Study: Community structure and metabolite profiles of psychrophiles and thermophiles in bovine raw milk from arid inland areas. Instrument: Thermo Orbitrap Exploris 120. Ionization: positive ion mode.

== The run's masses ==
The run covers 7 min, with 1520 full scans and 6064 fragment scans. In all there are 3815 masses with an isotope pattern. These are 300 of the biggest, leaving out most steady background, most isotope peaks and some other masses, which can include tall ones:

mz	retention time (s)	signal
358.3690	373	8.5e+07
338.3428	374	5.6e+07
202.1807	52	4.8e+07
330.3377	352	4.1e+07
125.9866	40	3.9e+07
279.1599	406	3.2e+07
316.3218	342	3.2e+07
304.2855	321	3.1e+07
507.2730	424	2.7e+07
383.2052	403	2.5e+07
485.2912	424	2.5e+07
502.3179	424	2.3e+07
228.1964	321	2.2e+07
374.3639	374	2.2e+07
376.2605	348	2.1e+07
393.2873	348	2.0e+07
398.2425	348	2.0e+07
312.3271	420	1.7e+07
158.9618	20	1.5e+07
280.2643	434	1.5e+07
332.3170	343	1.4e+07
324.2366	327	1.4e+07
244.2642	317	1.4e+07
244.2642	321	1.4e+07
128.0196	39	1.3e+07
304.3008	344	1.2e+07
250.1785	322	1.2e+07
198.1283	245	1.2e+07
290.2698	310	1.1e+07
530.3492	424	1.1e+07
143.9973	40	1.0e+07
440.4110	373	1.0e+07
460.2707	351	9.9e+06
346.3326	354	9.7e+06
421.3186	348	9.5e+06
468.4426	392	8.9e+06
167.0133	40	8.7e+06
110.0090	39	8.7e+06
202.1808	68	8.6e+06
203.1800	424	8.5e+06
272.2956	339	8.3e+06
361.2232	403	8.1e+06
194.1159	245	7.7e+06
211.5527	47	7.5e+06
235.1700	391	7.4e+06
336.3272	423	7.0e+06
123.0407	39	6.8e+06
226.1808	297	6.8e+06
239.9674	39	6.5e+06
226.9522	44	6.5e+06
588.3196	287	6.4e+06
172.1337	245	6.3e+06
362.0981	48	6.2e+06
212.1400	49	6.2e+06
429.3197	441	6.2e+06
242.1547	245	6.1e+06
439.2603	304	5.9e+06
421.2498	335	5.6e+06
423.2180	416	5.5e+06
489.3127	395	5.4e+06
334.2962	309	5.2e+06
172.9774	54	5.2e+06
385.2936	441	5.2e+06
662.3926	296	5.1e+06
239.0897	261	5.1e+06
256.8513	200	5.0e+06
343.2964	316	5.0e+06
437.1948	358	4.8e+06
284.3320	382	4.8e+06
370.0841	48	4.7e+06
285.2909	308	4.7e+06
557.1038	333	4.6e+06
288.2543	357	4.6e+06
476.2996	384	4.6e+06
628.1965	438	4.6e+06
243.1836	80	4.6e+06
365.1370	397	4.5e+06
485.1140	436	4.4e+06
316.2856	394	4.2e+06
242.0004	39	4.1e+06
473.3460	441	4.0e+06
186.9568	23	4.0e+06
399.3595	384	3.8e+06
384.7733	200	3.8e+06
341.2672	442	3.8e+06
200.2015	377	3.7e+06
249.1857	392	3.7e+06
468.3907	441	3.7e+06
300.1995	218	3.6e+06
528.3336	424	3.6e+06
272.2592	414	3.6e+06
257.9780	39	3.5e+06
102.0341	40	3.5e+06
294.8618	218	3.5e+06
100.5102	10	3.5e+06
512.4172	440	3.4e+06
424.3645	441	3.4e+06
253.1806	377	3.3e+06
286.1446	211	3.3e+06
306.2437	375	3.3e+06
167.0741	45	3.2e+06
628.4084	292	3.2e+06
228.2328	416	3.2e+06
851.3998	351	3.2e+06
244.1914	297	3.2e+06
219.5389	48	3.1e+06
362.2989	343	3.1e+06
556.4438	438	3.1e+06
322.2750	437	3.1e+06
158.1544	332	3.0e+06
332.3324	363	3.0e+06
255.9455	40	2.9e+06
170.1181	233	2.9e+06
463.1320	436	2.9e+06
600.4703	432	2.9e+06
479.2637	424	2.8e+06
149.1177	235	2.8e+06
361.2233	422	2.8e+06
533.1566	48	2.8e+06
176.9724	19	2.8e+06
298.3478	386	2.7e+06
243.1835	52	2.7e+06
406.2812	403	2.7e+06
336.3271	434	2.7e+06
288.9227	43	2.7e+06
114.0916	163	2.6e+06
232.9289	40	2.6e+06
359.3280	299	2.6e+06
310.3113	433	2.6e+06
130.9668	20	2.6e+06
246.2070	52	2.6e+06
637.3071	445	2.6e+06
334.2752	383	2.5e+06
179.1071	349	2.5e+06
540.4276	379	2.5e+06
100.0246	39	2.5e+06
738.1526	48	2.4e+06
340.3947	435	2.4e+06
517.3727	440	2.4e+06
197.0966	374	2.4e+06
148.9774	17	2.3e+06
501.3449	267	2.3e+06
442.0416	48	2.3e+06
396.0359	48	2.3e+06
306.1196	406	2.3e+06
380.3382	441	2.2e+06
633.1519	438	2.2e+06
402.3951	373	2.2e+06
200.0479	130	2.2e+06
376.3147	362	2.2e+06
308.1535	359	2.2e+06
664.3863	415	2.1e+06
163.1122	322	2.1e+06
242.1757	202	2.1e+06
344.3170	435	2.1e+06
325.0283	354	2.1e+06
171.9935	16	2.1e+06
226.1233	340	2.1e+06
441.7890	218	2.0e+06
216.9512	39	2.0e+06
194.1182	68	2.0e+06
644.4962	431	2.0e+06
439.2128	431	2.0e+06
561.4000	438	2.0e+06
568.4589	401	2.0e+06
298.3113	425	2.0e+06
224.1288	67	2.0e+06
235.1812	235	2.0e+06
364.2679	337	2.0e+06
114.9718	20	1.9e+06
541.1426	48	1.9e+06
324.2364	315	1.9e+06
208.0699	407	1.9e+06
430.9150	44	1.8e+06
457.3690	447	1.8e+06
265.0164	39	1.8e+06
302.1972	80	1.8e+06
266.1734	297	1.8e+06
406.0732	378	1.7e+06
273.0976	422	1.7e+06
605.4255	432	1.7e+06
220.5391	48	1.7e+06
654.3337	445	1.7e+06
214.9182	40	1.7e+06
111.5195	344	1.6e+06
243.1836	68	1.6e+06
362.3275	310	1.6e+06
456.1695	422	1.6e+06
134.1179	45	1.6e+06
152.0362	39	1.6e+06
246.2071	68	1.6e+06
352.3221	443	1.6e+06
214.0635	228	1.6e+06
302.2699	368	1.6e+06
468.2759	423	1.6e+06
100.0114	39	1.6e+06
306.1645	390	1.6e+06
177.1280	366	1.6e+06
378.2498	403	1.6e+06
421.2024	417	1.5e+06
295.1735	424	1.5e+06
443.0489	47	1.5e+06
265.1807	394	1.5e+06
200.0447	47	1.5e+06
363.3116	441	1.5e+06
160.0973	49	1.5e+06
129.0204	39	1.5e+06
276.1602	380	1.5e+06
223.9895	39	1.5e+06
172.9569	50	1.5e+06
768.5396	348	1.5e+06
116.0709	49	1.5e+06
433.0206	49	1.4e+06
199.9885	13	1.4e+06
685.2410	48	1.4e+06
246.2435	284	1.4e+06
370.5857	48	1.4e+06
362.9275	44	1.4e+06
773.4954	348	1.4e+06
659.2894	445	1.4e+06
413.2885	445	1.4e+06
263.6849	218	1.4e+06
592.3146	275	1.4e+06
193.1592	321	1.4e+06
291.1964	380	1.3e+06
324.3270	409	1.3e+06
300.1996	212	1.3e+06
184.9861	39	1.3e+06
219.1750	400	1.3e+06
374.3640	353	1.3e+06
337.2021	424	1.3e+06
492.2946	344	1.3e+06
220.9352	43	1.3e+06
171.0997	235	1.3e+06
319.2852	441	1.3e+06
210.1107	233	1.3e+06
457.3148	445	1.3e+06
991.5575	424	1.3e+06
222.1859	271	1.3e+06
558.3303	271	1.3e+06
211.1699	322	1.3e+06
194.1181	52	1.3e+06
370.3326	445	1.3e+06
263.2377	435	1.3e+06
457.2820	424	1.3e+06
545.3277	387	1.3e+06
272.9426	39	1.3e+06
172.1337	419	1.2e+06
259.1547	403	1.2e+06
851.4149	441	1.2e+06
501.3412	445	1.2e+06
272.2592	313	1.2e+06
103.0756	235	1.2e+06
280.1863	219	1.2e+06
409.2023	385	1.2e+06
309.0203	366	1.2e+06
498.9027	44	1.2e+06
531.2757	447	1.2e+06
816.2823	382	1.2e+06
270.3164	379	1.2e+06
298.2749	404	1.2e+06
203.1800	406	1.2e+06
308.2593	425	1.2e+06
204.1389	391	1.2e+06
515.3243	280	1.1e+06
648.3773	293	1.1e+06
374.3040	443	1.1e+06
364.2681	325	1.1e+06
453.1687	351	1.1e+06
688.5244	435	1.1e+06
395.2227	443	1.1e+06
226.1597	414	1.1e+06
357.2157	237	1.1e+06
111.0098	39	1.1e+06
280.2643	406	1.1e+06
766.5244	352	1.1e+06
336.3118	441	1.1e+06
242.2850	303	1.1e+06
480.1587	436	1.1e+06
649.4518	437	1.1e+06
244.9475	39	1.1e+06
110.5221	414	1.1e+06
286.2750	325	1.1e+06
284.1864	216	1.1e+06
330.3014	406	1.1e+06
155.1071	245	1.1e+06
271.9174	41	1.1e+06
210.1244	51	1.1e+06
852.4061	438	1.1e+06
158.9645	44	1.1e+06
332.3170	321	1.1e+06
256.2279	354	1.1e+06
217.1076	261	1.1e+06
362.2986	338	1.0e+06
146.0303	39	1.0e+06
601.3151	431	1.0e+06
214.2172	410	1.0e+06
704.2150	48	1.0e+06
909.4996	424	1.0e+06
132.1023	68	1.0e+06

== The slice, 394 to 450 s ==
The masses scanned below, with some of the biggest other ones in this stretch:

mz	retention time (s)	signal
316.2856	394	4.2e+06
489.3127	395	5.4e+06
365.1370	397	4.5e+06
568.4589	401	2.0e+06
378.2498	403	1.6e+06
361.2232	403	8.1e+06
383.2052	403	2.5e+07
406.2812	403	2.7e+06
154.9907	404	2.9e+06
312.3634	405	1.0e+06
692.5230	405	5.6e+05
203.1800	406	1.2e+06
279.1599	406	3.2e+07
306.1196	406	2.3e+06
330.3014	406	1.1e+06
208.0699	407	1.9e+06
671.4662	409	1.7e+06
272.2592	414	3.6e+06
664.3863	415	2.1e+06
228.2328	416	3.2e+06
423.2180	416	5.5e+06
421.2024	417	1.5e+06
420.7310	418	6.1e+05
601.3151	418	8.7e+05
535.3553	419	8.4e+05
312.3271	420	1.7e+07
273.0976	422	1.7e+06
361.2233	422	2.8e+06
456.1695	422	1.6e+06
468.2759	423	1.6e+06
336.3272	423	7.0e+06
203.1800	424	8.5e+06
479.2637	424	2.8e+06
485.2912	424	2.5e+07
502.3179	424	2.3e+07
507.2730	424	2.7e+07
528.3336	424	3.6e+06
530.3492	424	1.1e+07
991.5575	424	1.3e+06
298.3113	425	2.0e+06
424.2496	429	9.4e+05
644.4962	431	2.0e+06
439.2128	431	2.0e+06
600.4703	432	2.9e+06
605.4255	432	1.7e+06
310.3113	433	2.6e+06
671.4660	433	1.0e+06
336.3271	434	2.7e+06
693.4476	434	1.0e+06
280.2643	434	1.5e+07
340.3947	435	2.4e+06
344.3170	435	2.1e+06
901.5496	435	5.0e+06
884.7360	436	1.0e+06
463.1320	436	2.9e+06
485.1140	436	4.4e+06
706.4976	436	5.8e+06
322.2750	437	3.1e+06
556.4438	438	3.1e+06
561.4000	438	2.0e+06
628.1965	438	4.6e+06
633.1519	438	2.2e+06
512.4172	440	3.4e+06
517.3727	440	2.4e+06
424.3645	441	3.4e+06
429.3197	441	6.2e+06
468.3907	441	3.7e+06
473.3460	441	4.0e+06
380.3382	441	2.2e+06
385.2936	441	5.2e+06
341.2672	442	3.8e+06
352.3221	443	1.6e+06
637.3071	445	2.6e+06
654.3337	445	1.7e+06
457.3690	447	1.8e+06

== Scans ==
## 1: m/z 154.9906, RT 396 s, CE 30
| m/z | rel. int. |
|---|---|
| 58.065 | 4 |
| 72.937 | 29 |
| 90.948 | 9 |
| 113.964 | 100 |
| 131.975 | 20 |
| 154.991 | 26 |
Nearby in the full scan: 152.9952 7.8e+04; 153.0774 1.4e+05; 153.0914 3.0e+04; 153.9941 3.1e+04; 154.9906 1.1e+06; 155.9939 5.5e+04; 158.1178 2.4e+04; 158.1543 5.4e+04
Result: Likely inorganic or metal-containing ion.

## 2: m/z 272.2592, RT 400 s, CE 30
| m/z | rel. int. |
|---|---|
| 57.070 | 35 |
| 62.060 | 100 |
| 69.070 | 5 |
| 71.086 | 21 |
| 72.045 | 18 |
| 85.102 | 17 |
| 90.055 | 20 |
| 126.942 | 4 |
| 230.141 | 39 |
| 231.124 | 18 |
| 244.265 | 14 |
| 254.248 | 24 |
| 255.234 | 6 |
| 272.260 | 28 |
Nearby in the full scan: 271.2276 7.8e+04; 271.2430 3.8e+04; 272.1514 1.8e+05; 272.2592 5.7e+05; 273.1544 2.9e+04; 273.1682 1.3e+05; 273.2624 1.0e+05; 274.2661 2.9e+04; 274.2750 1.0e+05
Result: Level 3: NAE 14:0 | C16H33NO2 | [M+H]+.
Assigned peaks:
272.260 = C16H34NO2+ precursor
254.248 = C16H32NO+ loss of H2O
244.265 = C15H34NO+ loss of CO
90.055 = C3H8NO2+ loss of C13H26
85.102 = C6H13+ loss of C10H21NO2
72.045 = C3H6NO+
71.086 = C5H11+
69.070 = C5H9+
62.060 = C2H8NO+
57.070 = C4H9+

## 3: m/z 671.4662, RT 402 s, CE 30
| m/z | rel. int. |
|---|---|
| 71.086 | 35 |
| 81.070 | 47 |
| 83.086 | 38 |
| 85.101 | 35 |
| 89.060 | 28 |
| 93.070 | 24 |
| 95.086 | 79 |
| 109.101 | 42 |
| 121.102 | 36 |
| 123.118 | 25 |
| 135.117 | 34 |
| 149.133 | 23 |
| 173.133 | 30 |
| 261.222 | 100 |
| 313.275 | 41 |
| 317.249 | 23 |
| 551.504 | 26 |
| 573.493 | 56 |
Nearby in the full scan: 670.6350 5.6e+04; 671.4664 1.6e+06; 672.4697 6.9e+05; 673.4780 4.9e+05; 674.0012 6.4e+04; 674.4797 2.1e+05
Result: Ion C37H68O8P+, likely [M+H]+ of C37H67O8P; structure open.
Assigned peaks:
551.504 = C35H67O4+ loss of C2HO4P
317.249 = C21H33O2+
313.275 = C19H37O3+
261.222 = C18H29O+
173.133 = C13H17+
149.133 = C11H17+
135.117 = C10H15+
123.118 = C9H15+
121.102 = C9H13+
109.101 = C8H13+
95.086 = C7H11+
93.070 = C7H9+
85.101 = C6H13+
83.086 = C6H11+
81.070 = C6H9+
71.086 = C5H11+

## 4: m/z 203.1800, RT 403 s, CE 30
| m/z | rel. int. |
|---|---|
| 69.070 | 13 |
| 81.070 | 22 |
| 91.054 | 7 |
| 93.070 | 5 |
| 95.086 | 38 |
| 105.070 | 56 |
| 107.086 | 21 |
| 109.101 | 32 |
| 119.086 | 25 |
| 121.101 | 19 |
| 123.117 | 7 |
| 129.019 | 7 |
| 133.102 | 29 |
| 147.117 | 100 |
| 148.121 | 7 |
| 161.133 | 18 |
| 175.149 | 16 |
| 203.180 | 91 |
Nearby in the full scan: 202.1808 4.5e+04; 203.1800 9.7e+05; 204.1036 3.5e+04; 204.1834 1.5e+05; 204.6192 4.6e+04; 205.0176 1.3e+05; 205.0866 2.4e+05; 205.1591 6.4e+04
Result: The ion is C15H23+.
Assigned peaks:
203.180 = C15H23+ precursor
175.149 = C13H19+ loss of C2H4
161.133 = C12H17+ loss of C3H6
147.117 = C11H15+ loss of C4H8
133.102 = C10H13+ loss of C5H10
123.117 = C9H15+ loss of C6H8
121.101 = C9H13+ loss of C6H10
119.086 = C9H11+ loss of C6H12
109.101 = C8H13+ loss of C7H10
107.086 = C8H11+ loss of C7H12
105.070 = C8H9+ loss of C7H14
95.086 = C7H11+ loss of C8H12
93.070 = C7H9+ loss of C8H14
91.054 = C7H7+ loss of C8H16
81.070 = C6H9+ loss of C9H14
69.070 = C5H9+ loss of C10H14

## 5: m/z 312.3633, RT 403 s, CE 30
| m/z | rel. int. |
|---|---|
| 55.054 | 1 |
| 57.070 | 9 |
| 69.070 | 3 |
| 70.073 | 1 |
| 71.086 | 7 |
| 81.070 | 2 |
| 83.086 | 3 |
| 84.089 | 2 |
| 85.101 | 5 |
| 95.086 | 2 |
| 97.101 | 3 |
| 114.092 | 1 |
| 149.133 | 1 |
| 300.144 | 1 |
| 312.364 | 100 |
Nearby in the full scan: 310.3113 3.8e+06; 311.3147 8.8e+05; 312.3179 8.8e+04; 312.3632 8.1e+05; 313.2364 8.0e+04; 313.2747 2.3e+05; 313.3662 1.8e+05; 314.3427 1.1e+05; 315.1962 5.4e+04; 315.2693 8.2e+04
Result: Best ion formula, uncertain: C21H46N+.
Assigned peaks:
312.364 = C21H46N+ precursor
97.101 = C7H13+
85.101 = C6H13+
83.086 = C6H11+
71.086 = C5H11+
69.070 = C5H9+
57.070 = C4H9+
55.054 = C4H7+

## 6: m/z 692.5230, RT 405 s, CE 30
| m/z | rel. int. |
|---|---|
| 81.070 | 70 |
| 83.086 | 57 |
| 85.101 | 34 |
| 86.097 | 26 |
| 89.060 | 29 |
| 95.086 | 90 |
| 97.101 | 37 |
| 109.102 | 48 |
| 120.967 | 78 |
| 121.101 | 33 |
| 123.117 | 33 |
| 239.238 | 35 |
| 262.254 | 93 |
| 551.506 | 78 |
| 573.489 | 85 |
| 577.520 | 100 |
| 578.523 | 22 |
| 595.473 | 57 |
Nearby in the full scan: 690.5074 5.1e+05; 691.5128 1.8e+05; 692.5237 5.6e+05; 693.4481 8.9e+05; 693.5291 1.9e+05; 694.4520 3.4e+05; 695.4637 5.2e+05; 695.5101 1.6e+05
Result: The ion is C37H75NO8P+.
Assigned peaks:
595.473 = C35H66NO4P+•
551.506 = C35H67O4+ loss of C2H8NO4P
262.254 = C18H32N+
239.238 = C16H31O+
123.117 = C9H15+
121.101 = C9H13+
109.102 = C8H13+
97.101 = C7H13+
95.086 = C7H11+
86.097 = C5H12N+
85.101 = C6H13+
83.086 = C6H11+
81.070 = C6H9+

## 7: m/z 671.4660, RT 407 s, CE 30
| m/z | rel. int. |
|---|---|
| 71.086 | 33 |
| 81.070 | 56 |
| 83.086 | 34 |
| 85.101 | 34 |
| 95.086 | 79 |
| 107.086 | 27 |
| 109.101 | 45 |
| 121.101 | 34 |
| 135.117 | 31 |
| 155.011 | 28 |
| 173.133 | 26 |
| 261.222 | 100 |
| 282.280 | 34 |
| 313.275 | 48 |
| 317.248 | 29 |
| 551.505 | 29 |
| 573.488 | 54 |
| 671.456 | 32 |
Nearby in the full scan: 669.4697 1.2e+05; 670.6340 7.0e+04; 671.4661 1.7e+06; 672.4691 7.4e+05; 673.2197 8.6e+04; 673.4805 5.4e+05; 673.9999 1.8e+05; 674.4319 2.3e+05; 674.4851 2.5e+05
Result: Ion C37H68O8P+, likely [M+H]+ of C37H67O8P; structure open.
Assigned peaks:
573.488 = C37H65O4+ loss of H3PO4
551.505 = C35H67O4+ loss of C2HO4P
317.248 = C21H33O2+
313.275 = C19H37O3+
261.222 = C18H29O+
173.133 = C13H17+
155.011 = C3H8O5P+
135.117 = C10H15+
121.101 = C9H13+
109.101 = C8H13+
107.086 = C8H11+
95.086 = C7H11+
85.101 = C6H13+
83.086 = C6H11+
81.070 = C6H9+
71.086 = C5H11+

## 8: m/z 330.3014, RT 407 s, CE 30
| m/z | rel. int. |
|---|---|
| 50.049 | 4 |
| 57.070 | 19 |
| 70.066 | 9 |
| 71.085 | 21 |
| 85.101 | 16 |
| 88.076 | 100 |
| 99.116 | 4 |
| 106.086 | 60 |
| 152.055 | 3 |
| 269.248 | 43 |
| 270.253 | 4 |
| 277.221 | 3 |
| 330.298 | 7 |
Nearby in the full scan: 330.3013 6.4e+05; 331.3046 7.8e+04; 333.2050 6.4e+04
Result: Level 3: related to the [M+H]+ ion of Lauryl diethanolamide, CCCCCCCCCCCC(=O)N(CCO)CCO, with +C3H6 (+42.0470 Da). Ion C19H40NO3+, neutral C19H39NO3. Most simply C3H6 more (longer chain), position undetermined. Treat the relationship as a lead only.
Assigned peaks:
330.298 = C19H40NO3+ precursor
269.248 = C17H33O2+ loss of C2H7NO
106.086 = C4H12NO2+
99.116 = C7H15+
88.076 = C4H10NO+
85.101 = C6H13+
71.085 = C5H11+
70.066 = C4H8N+
57.070 = C4H9+

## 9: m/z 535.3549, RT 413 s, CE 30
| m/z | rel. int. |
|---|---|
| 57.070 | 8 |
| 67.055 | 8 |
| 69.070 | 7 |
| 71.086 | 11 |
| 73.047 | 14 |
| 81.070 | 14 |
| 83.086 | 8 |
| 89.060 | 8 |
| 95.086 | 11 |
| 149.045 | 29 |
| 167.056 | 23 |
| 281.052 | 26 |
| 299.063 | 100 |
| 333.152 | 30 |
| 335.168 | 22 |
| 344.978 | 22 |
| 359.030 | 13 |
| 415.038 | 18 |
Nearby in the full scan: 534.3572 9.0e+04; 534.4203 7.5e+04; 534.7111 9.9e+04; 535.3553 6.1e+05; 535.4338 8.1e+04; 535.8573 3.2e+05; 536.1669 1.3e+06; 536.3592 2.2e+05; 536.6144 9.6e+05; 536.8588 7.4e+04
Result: Fragments with one fitting formula: 149.045 C5H9O5+, 95.086 C7H11+, 89.060 C4H9O2+, 83.086 C6H11+, 81.070 C6H9+, 71.086 C5H11+, 69.070 C5H9+, 67.055 C5H7+, 57.070 C4H9+.

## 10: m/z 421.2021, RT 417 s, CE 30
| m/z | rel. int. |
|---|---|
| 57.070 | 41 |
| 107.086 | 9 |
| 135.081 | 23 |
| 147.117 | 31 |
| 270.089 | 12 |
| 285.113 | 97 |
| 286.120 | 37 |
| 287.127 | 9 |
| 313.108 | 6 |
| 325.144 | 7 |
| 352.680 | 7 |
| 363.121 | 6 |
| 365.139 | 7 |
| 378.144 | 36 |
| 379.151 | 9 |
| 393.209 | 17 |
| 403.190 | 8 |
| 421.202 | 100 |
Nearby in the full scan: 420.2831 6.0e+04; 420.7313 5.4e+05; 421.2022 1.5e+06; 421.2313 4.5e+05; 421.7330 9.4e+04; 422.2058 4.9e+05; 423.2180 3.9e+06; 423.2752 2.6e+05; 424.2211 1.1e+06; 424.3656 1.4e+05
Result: Best ion formula, uncertain: C26H29O5+.
Assigned peaks:
421.202 = C26H29O5+ precursor
365.139 = C22H21O5+ loss of C4H8
325.144 = C20H21O4+ loss of C6H8O
313.108 = C18H17O5+ loss of C8H12
286.120 = C17H18O4+•
285.113 = C17H17O4+ loss of C9H12O
270.089 = C16H14O4+•
147.117 = C11H15+
135.081 = C9H11O+
107.086 = C8H11+
57.070 = C4H9+

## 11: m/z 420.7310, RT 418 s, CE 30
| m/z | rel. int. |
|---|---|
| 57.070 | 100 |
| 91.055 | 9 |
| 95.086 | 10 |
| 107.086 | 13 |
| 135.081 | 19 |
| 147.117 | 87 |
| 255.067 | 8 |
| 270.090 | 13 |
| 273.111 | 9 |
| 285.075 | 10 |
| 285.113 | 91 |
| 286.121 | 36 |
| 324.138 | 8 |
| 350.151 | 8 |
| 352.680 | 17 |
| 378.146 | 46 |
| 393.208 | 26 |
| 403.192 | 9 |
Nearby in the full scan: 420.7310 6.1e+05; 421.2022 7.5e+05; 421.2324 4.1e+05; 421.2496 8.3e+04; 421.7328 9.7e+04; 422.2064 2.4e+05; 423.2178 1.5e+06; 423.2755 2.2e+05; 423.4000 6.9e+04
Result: Fragments with one fitting formula: 147.117 C11H15+, 135.081 C9H11O+, 107.086 C8H11+, 95.086 C7H11+, 91.055 C7H7+, 57.070 C4H9+. The spectrum may be mixed.

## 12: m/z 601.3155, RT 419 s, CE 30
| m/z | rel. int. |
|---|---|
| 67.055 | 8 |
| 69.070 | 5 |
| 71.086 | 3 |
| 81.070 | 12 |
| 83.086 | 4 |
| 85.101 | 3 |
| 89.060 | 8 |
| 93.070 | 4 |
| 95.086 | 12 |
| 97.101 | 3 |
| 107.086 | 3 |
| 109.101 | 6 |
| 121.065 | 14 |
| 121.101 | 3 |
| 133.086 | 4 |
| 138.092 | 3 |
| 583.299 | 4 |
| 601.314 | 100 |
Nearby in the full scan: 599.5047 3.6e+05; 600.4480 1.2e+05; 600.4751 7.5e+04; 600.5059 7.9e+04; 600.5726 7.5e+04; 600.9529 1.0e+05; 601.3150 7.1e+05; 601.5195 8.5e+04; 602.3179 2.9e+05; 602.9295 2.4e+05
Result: Fragments with one fitting formula: 138.092 C8H12NO+, 133.086 C6H13O3+, 121.101 C9H13+, 121.065 C8H9O+, 109.101 C8H13+, 107.086 C8H11+, 97.101 C7H13+, 95.086 C7H11+, 93.070 C7H9+, 89.060 C4H9O2+, 85.101 C6H13+, 83.086 C6H11+, 81.070 C6H9+, 71.086 C5H11+, 69.070 C5H9+, 67.055 C5H7+. Formula candidates: C35H46NaO7+, score 0.13.

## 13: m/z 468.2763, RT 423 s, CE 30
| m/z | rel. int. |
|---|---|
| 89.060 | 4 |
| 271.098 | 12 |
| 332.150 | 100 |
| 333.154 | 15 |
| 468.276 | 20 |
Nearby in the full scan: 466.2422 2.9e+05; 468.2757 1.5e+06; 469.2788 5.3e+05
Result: Formula candidates: C28H38NO5+, score 0.82. Assuming C28H38NO5+: fragments: 332.150 C18H22NO5+, 271.098 C16H15O4+.

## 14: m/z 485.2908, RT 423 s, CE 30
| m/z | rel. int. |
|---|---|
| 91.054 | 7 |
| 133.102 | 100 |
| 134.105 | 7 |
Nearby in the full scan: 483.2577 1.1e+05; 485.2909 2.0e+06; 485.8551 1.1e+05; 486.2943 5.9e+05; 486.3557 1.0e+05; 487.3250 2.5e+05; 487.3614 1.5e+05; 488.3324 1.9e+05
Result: C29H40O6, [M+H]+: CCCc1ccc(C2OC(C(O)CO)C3OC(c4ccc(CCC)cc4)OC(CCC)C3O2)cc1 or an isomer (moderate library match).
Assigned peaks:
133.102 = C10H13+
91.054 = C7H7+

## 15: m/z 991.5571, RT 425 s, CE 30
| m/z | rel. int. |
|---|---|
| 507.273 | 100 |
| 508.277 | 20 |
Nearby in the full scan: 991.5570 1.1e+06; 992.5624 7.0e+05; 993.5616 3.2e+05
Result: Elutes with scan 14, and the two masses fit one molecule, C29H40O6, as [M+H]+ there and [2M+Na]+ here. [2M+Na]+ of C29H40O6; best candidate, uncertain: CCCc1ccc(C2OC(C(O)CO)C3OC(c4ccc(CCC)cc4)OC(CCC)C3O2)cc1. This ion alone may not settle the call.
Assigned peaks:
507.273 = C29H40NaO6+

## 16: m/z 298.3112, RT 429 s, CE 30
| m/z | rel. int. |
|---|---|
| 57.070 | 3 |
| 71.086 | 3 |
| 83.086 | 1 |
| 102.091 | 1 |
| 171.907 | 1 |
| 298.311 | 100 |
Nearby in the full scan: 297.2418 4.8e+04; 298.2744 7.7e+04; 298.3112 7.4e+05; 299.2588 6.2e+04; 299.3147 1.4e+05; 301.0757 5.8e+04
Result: Ion C19H40NO+, likely [M+H]+ of C19H39NO; structure open.
Assigned peaks:
298.311 = C19H40NO+ precursor
102.091 = C5H12NO+ loss of C14H28
83.086 = C6H11+
71.086 = C5H11+
57.070 = C4H9+

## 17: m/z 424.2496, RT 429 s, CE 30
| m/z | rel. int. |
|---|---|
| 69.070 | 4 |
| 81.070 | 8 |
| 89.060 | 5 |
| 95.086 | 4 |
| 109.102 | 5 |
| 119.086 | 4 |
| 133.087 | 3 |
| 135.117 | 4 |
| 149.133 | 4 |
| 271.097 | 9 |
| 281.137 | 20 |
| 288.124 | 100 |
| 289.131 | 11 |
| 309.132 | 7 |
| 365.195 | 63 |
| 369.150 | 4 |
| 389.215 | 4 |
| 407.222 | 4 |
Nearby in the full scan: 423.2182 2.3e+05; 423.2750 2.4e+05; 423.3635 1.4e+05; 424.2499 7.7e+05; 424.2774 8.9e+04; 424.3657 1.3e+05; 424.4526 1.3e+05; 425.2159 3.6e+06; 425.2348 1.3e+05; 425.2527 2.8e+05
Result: Fragments with one fitting formula: 109.102 C8H13+, 89.060 C4H9O2+, 81.070 C6H9+.

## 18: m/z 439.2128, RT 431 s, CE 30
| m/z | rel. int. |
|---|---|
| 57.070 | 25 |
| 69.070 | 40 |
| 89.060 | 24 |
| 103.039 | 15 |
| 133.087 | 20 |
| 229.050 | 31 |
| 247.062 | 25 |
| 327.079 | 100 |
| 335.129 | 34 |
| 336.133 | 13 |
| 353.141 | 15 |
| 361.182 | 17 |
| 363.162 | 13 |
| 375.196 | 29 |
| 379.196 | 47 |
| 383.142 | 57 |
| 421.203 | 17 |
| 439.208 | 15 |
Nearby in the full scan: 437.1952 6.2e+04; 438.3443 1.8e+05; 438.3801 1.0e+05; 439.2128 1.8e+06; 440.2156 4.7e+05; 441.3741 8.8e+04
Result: Neutral losses: H2O to 421.203, CH2O2 + H2O to 375.196. Fragments with one fitting formula: 133.087 C6H13O3+, 103.039 C4H7O3+, 89.060 C4H9O2+, 69.070 C5H9+, 57.070 C4H9+.

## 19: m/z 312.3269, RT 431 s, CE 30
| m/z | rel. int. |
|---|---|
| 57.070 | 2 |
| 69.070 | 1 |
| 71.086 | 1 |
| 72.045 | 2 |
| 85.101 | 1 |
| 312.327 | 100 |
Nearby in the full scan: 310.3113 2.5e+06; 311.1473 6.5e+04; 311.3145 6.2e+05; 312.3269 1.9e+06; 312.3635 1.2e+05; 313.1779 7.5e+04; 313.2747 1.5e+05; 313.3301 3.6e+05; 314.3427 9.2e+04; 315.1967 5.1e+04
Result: Ion C20H42NO+, likely [M+H]+ of C20H41NO; structure open.
Assigned peaks:
312.327 = C20H42NO+ precursor
85.101 = C6H13+
72.045 = C3H6NO+
71.086 = C5H11+
69.070 = C5H9+
57.070 = C4H9+

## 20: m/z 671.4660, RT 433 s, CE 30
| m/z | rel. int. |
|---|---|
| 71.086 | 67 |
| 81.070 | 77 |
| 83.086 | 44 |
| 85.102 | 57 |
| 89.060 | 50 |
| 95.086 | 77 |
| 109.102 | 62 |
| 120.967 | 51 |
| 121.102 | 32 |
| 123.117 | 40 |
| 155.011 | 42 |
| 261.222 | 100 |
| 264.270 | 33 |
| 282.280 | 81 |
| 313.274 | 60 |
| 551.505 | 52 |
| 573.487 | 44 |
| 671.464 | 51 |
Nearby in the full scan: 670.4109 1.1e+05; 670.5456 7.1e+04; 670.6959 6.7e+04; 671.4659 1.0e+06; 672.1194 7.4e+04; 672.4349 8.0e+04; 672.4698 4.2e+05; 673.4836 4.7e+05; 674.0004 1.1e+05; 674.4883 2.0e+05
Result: Ion C37H68O8P+, likely [M+H]+ of C37H67O8P; structure open.
Assigned peaks:
671.464 = C37H68O8P+ precursor
551.505 = C35H67O4+ loss of C2HO4P
313.274 = C19H37O3+
261.222 = C18H29O+
155.011 = C3H8O5P+
123.117 = C9H15+
121.102 = C9H13+
109.102 = C8H13+
95.086 = C7H11+
85.102 = C6H13+
83.086 = C6H11+
81.070 = C6H9+
71.086 = C5H11+

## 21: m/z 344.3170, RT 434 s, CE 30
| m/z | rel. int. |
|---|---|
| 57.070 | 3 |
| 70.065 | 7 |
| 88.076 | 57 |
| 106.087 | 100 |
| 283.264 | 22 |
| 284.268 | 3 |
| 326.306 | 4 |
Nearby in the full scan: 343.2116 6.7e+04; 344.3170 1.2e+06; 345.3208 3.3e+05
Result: [M+H]+ of C20H41NO3; probably N,N-bis(2-hydroxyethyl)hexadecanamide, CCCCCCCCCCCCCCCC(=O)N(CCO)CCO or a near isomer.
Assigned peaks:
326.306 = C20H40NO2+ loss of H2O
283.264 = C18H35O2+ loss of C2H7NO
106.087 = C4H12NO2+
88.076 = C4H10NO+
70.065 = C4H8N+

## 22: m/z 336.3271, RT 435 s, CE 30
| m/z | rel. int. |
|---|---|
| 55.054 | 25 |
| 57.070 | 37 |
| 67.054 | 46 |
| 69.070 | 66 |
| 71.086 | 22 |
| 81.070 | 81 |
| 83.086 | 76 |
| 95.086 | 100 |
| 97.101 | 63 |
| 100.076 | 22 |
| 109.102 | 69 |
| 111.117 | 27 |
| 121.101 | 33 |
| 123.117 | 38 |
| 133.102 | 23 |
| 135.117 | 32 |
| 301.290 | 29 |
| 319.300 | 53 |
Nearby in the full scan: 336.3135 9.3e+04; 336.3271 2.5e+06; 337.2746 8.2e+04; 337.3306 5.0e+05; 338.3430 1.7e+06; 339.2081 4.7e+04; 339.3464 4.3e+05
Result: Ion C22H42NO+, likely [M+H]+ of C22H41NO; structure open.
Assigned peaks:
319.300 = C22H39O+ loss of NH3
301.290 = C22H37+ loss of H2O + NH3
135.117 = C10H15+
133.102 = C10H13+
123.117 = C9H15+
121.101 = C9H13+
111.117 = C8H15+
109.102 = C8H13+
100.076 = C5H10NO+
97.101 = C7H13+
95.086 = C7H11+
83.086 = C6H11+
81.070 = C6H9+
71.086 = C5H11+
69.070 = C5H9+
67.054 = C5H7+
57.070 = C4H9+
55.054 = C4H7+

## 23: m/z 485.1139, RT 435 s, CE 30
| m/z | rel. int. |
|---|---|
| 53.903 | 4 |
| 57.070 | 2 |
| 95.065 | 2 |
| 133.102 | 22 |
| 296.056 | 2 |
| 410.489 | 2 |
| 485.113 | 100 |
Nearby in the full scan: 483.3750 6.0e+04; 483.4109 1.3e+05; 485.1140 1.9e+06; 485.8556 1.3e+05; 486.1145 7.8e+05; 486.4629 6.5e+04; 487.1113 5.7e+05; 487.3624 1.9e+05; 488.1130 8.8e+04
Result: The ion is C23H21F3N2NaO3S+. This ion alone may not settle the call.
Assigned peaks:
485.113 = C23H21F3N2NaO3S+ precursor
133.102 = C10H13+
57.070 = C4H9+

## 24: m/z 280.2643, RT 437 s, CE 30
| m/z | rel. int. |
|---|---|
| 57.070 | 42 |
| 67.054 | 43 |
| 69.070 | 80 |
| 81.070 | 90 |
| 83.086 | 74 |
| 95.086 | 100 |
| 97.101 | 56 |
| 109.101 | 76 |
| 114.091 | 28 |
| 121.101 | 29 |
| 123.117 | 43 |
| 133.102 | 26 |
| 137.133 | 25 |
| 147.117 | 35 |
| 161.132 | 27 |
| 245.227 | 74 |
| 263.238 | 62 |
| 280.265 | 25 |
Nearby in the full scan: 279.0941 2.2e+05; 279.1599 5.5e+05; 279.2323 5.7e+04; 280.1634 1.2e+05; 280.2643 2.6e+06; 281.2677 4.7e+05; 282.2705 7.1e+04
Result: The ion is C18H34NO+.
Assigned peaks:
280.265 = C18H34NO+ precursor
263.238 = C18H31O+ loss of NH3
245.227 = C18H29+ loss of H2O + NH3
147.117 = C11H15+
137.133 = C10H17+ loss of C8H17NO
133.102 = C10H13+
123.117 = C9H15+ loss of C9H19NO
121.101 = C9H13+ loss of C9H21NO
114.091 = C6H12NO+ loss of C12H22
109.101 = C8H13+ loss of C10H21NO
97.101 = C7H13+ loss of C11H21NO
95.086 = C7H11+ loss of C11H23NO
83.086 = C6H11+ loss of C12H23NO
81.070 = C6H9+ loss of C12H25NO
69.070 = C5H9+
67.054 = C5H7+
57.070 = C4H9+

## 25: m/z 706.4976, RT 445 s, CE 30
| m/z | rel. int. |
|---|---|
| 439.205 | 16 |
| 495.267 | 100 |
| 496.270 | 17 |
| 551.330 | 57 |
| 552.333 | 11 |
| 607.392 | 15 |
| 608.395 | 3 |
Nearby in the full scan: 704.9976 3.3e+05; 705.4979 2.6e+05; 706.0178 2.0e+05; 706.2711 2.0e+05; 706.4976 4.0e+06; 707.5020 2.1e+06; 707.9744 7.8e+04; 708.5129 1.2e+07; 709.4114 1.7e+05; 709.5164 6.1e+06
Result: Formula candidates: C44H69NO4P+, score 0.32.

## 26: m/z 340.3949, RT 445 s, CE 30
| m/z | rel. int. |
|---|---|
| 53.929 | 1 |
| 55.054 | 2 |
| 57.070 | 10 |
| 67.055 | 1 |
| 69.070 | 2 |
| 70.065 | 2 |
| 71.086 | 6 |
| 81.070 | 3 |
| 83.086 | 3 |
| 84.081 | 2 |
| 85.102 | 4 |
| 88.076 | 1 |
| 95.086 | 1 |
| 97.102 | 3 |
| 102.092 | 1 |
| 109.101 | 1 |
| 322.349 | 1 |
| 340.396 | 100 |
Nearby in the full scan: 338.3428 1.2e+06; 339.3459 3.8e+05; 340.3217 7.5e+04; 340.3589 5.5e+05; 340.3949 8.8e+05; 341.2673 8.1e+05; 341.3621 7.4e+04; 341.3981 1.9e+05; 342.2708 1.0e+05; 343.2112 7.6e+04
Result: The ion is C23H50N+. A better scan would help confirm this.
Assigned peaks:
340.396 = C23H50N+ precursor
97.102 = C7H13+
85.102 = C6H13+
83.086 = C6H11+
71.086 = C5H11+
69.070 = C5H9+
57.070 = C4H9+
55.054 = C4H7+

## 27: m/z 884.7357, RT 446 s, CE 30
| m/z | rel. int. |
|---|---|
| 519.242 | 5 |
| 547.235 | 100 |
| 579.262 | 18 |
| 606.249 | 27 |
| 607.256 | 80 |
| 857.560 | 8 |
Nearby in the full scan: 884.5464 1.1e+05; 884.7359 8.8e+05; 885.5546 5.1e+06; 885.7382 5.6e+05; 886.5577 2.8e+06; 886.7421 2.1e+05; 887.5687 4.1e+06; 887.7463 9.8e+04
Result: Best ion formula, uncertain: C55H98NO7+. This ion alone may not settle the call. Much of the strong signal is not assigned to this ion.

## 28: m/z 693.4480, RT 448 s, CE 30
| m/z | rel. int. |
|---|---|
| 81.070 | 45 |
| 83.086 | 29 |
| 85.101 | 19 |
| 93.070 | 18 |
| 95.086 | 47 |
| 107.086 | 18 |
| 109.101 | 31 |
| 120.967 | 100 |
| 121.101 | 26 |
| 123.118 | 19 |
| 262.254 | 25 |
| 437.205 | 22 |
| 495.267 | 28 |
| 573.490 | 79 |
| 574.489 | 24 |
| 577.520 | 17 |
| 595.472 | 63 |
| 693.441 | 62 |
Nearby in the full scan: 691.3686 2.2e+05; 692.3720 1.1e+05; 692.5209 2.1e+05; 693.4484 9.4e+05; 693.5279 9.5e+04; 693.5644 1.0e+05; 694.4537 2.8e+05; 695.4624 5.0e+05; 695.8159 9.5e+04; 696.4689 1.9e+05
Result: Fragments with one fitting formula: 123.118 C9H15+, 121.101 C9H13+, 109.101 C8H13+, 107.086 C8H11+, 95.086 C7H11+, 93.070 C7H9+, 85.101 C6H13+, 83.086 C6H11+, 81.070 C6H9+.

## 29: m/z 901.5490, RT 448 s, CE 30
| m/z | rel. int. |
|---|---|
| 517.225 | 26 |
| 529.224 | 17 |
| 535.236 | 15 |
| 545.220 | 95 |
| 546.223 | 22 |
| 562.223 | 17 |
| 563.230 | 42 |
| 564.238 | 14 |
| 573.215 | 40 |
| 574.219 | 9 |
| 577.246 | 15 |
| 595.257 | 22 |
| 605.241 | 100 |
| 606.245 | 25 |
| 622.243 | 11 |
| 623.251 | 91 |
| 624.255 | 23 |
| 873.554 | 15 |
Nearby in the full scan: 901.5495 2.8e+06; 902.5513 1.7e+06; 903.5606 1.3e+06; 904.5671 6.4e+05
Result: Ion C55H73N4O7+, likely [M+H]+ of C55H72N4O7; structure open.
Assigned peaks:
873.554 = C54H73N4O6+ loss of CO
623.251 = C35H35N4O7+
622.243 = C35H34N4O7+•
605.241 = C35H33N4O6+
595.257 = C34H35N4O6+
577.246 = C34H33N4O5+
573.215 = C34H29N4O5+
563.230 = C33H31N4O5+
545.220 = C33H29N4O4+
535.236 = C32H31N4O4+

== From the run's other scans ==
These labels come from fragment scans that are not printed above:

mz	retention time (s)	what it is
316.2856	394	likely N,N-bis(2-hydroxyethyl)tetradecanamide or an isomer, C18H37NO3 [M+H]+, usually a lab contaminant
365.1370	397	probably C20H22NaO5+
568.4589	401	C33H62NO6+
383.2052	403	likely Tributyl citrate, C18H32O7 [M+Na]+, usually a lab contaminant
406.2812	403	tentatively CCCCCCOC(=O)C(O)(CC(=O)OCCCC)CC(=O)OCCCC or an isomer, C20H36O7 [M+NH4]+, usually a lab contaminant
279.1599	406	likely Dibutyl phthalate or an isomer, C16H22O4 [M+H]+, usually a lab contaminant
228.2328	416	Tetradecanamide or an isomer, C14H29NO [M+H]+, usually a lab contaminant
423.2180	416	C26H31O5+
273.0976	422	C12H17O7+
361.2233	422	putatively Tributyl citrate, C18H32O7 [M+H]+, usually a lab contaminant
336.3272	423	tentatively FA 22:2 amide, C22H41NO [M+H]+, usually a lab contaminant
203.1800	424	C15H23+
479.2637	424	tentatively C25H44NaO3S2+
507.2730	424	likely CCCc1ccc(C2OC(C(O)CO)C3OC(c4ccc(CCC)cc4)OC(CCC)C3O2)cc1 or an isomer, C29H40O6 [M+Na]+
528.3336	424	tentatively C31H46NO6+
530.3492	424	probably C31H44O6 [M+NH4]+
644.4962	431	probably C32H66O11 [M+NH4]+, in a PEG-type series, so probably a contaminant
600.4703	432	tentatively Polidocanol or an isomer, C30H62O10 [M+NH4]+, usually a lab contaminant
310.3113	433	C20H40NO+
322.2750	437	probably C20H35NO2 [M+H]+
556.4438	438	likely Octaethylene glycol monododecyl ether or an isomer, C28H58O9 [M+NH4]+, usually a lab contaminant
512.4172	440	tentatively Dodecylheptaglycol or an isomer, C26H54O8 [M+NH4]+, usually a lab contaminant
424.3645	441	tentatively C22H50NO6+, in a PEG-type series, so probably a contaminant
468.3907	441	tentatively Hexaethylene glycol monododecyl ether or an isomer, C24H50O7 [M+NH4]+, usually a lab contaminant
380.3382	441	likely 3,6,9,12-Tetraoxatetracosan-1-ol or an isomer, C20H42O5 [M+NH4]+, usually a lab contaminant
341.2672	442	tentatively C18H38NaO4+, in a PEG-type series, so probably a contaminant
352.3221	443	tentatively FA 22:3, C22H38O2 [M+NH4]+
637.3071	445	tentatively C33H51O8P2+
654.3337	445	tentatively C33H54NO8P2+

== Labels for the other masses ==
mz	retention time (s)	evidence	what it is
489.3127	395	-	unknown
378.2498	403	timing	probably [M+NH4]+ of the molecule that gives 383.2052 (likely Tributyl citrate), usually a lab contaminant
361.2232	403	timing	probably [M+H]+ of the molecule that gives 383.2052 (likely Tributyl citrate), usually a lab contaminant
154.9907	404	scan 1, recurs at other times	probably an inorganic or metal-containing ion (perhaps background, or a peak's tail)
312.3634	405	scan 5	tentatively C21H46N+
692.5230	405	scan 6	C37H75NO8P+
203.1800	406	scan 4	C15H23+
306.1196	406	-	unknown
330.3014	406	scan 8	probably C19H39NO3 [M+H]+
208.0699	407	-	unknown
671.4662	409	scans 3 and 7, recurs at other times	probably C37H67O8P [M+H]+ (perhaps background, or a peak's tail)
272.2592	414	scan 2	NAE 14:0, C16H33NO2 [M+H]+
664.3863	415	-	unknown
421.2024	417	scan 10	tentatively C26H29O5+
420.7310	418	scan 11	unknown
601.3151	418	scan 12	unknown
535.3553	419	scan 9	unknown
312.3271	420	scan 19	probably C20H41NO [M+H]+
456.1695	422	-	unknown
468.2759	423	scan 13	unknown
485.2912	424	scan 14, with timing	probably [M+H]+ of the molecule that gives 507.2730 (C29H40O6)
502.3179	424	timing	probably [M+NH4]+ of the molecule that gives 507.2730 (C29H40O6)
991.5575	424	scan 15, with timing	probably [2M+Na]+ of the molecule that gives 507.2730 (C29H40O6)
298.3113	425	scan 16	probably C19H39NO [M+H]+
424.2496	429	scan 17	unknown
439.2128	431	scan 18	unknown
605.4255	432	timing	probably [M+Na]+ of the molecule that gives 600.4703 (tentatively Polidocanol or an isomer), usually a lab contaminant
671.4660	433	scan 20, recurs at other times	probably C37H67O8P [M+H]+ (perhaps background, or a peak's tail)
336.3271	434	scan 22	probably C22H41NO [M+H]+
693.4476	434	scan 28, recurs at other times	unknown (perhaps background, or a peak's tail)
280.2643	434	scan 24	C18H34NO+
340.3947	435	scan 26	probably C23H50N+
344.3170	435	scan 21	likely N,N-bis(2-hydroxyethyl)hexadecanamide or an isomer, C20H41NO3 [M+H]+, usually a lab contaminant
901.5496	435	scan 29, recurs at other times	probably C55H72N4O7 [M+H]+ (perhaps background, or a peak's tail)
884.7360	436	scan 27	tentatively C55H98NO7+ (the spectrum may be mixed)
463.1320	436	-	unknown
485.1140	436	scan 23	probably C23H21F3N2NaO3S+
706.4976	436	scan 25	unknown
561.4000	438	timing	probably [M+Na]+ of the molecule that gives 556.4438 (likely Octaethylene glycol monododecyl ether or an isomer), usually a lab contaminant
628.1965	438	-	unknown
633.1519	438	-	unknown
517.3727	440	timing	probably [M+Na]+ of the molecule that gives 512.4172 (tentatively Dodecylheptaglycol or an isomer), usually a lab contaminant
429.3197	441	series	likely a PEG-type polymer or detergent, in a series with steps of C2H4O
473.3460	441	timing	probably [M+Na]+ of the molecule that gives 468.3907 (tentatively Hexaethylene glycol monododecyl ether or an isomer), usually a lab contaminant
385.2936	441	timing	probably [M+Na]+ of the molecule that gives 380.3382 (likely 3,6,9,12-Tetraoxatetracosan-1-ol or an isomer), usually a lab contaminant
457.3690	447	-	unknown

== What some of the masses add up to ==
- At 403 s, 3 masses probably come from one molecule, likely Tributyl citrate (C18H32O7), usually a lab contaminant: 383.2052 [M+Na]+, 361.2232 [M+H]+ and 378.2498 [M+NH4]+.
- At 424 s, 4 masses probably come from one molecule, likely CCCc1ccc(C2OC(C(O)CO)C3OC(c4ccc(CCC)cc4)OC(CCC)C3O2)cc1 or an isomer (C29H40O6): 507.2730 [M+Na]+, 485.2912 [M+H]+, 502.3179 [M+NH4]+ and 991.5575 [2M+Na]+.
- At 432 s, 2 masses probably come from one molecule, tentatively Polidocanol or an isomer (C30H62O10), usually a lab contaminant: 600.4703 [M+NH4]+ and 605.4255 [M+Na]+.
- At 438 s, 2 masses probably come from one molecule, likely Octaethylene glycol monododecyl ether or an isomer (C28H58O9), usually a lab contaminant: 556.4438 [M+NH4]+ and 561.4000 [M+Na]+.
- At 440 s, 2 masses probably come from one molecule, tentatively Dodecylheptaglycol or an isomer (C26H54O8), usually a lab contaminant: 512.4172 [M+NH4]+ and 517.3727 [M+Na]+.
- At 441 s, 2 masses probably come from one molecule, tentatively Hexaethylene glycol monododecyl ether or an isomer (C24H50O7), usually a lab contaminant: 468.3907 [M+NH4]+ and 473.3460 [M+Na]+.
- At 441 s, 2 masses probably come from one molecule, likely 3,6,9,12-Tetraoxatetracosan-1-ol or an isomer (C20H42O5), usually a lab contaminant: 380.3382 [M+NH4]+ and 385.2936 [M+Na]+.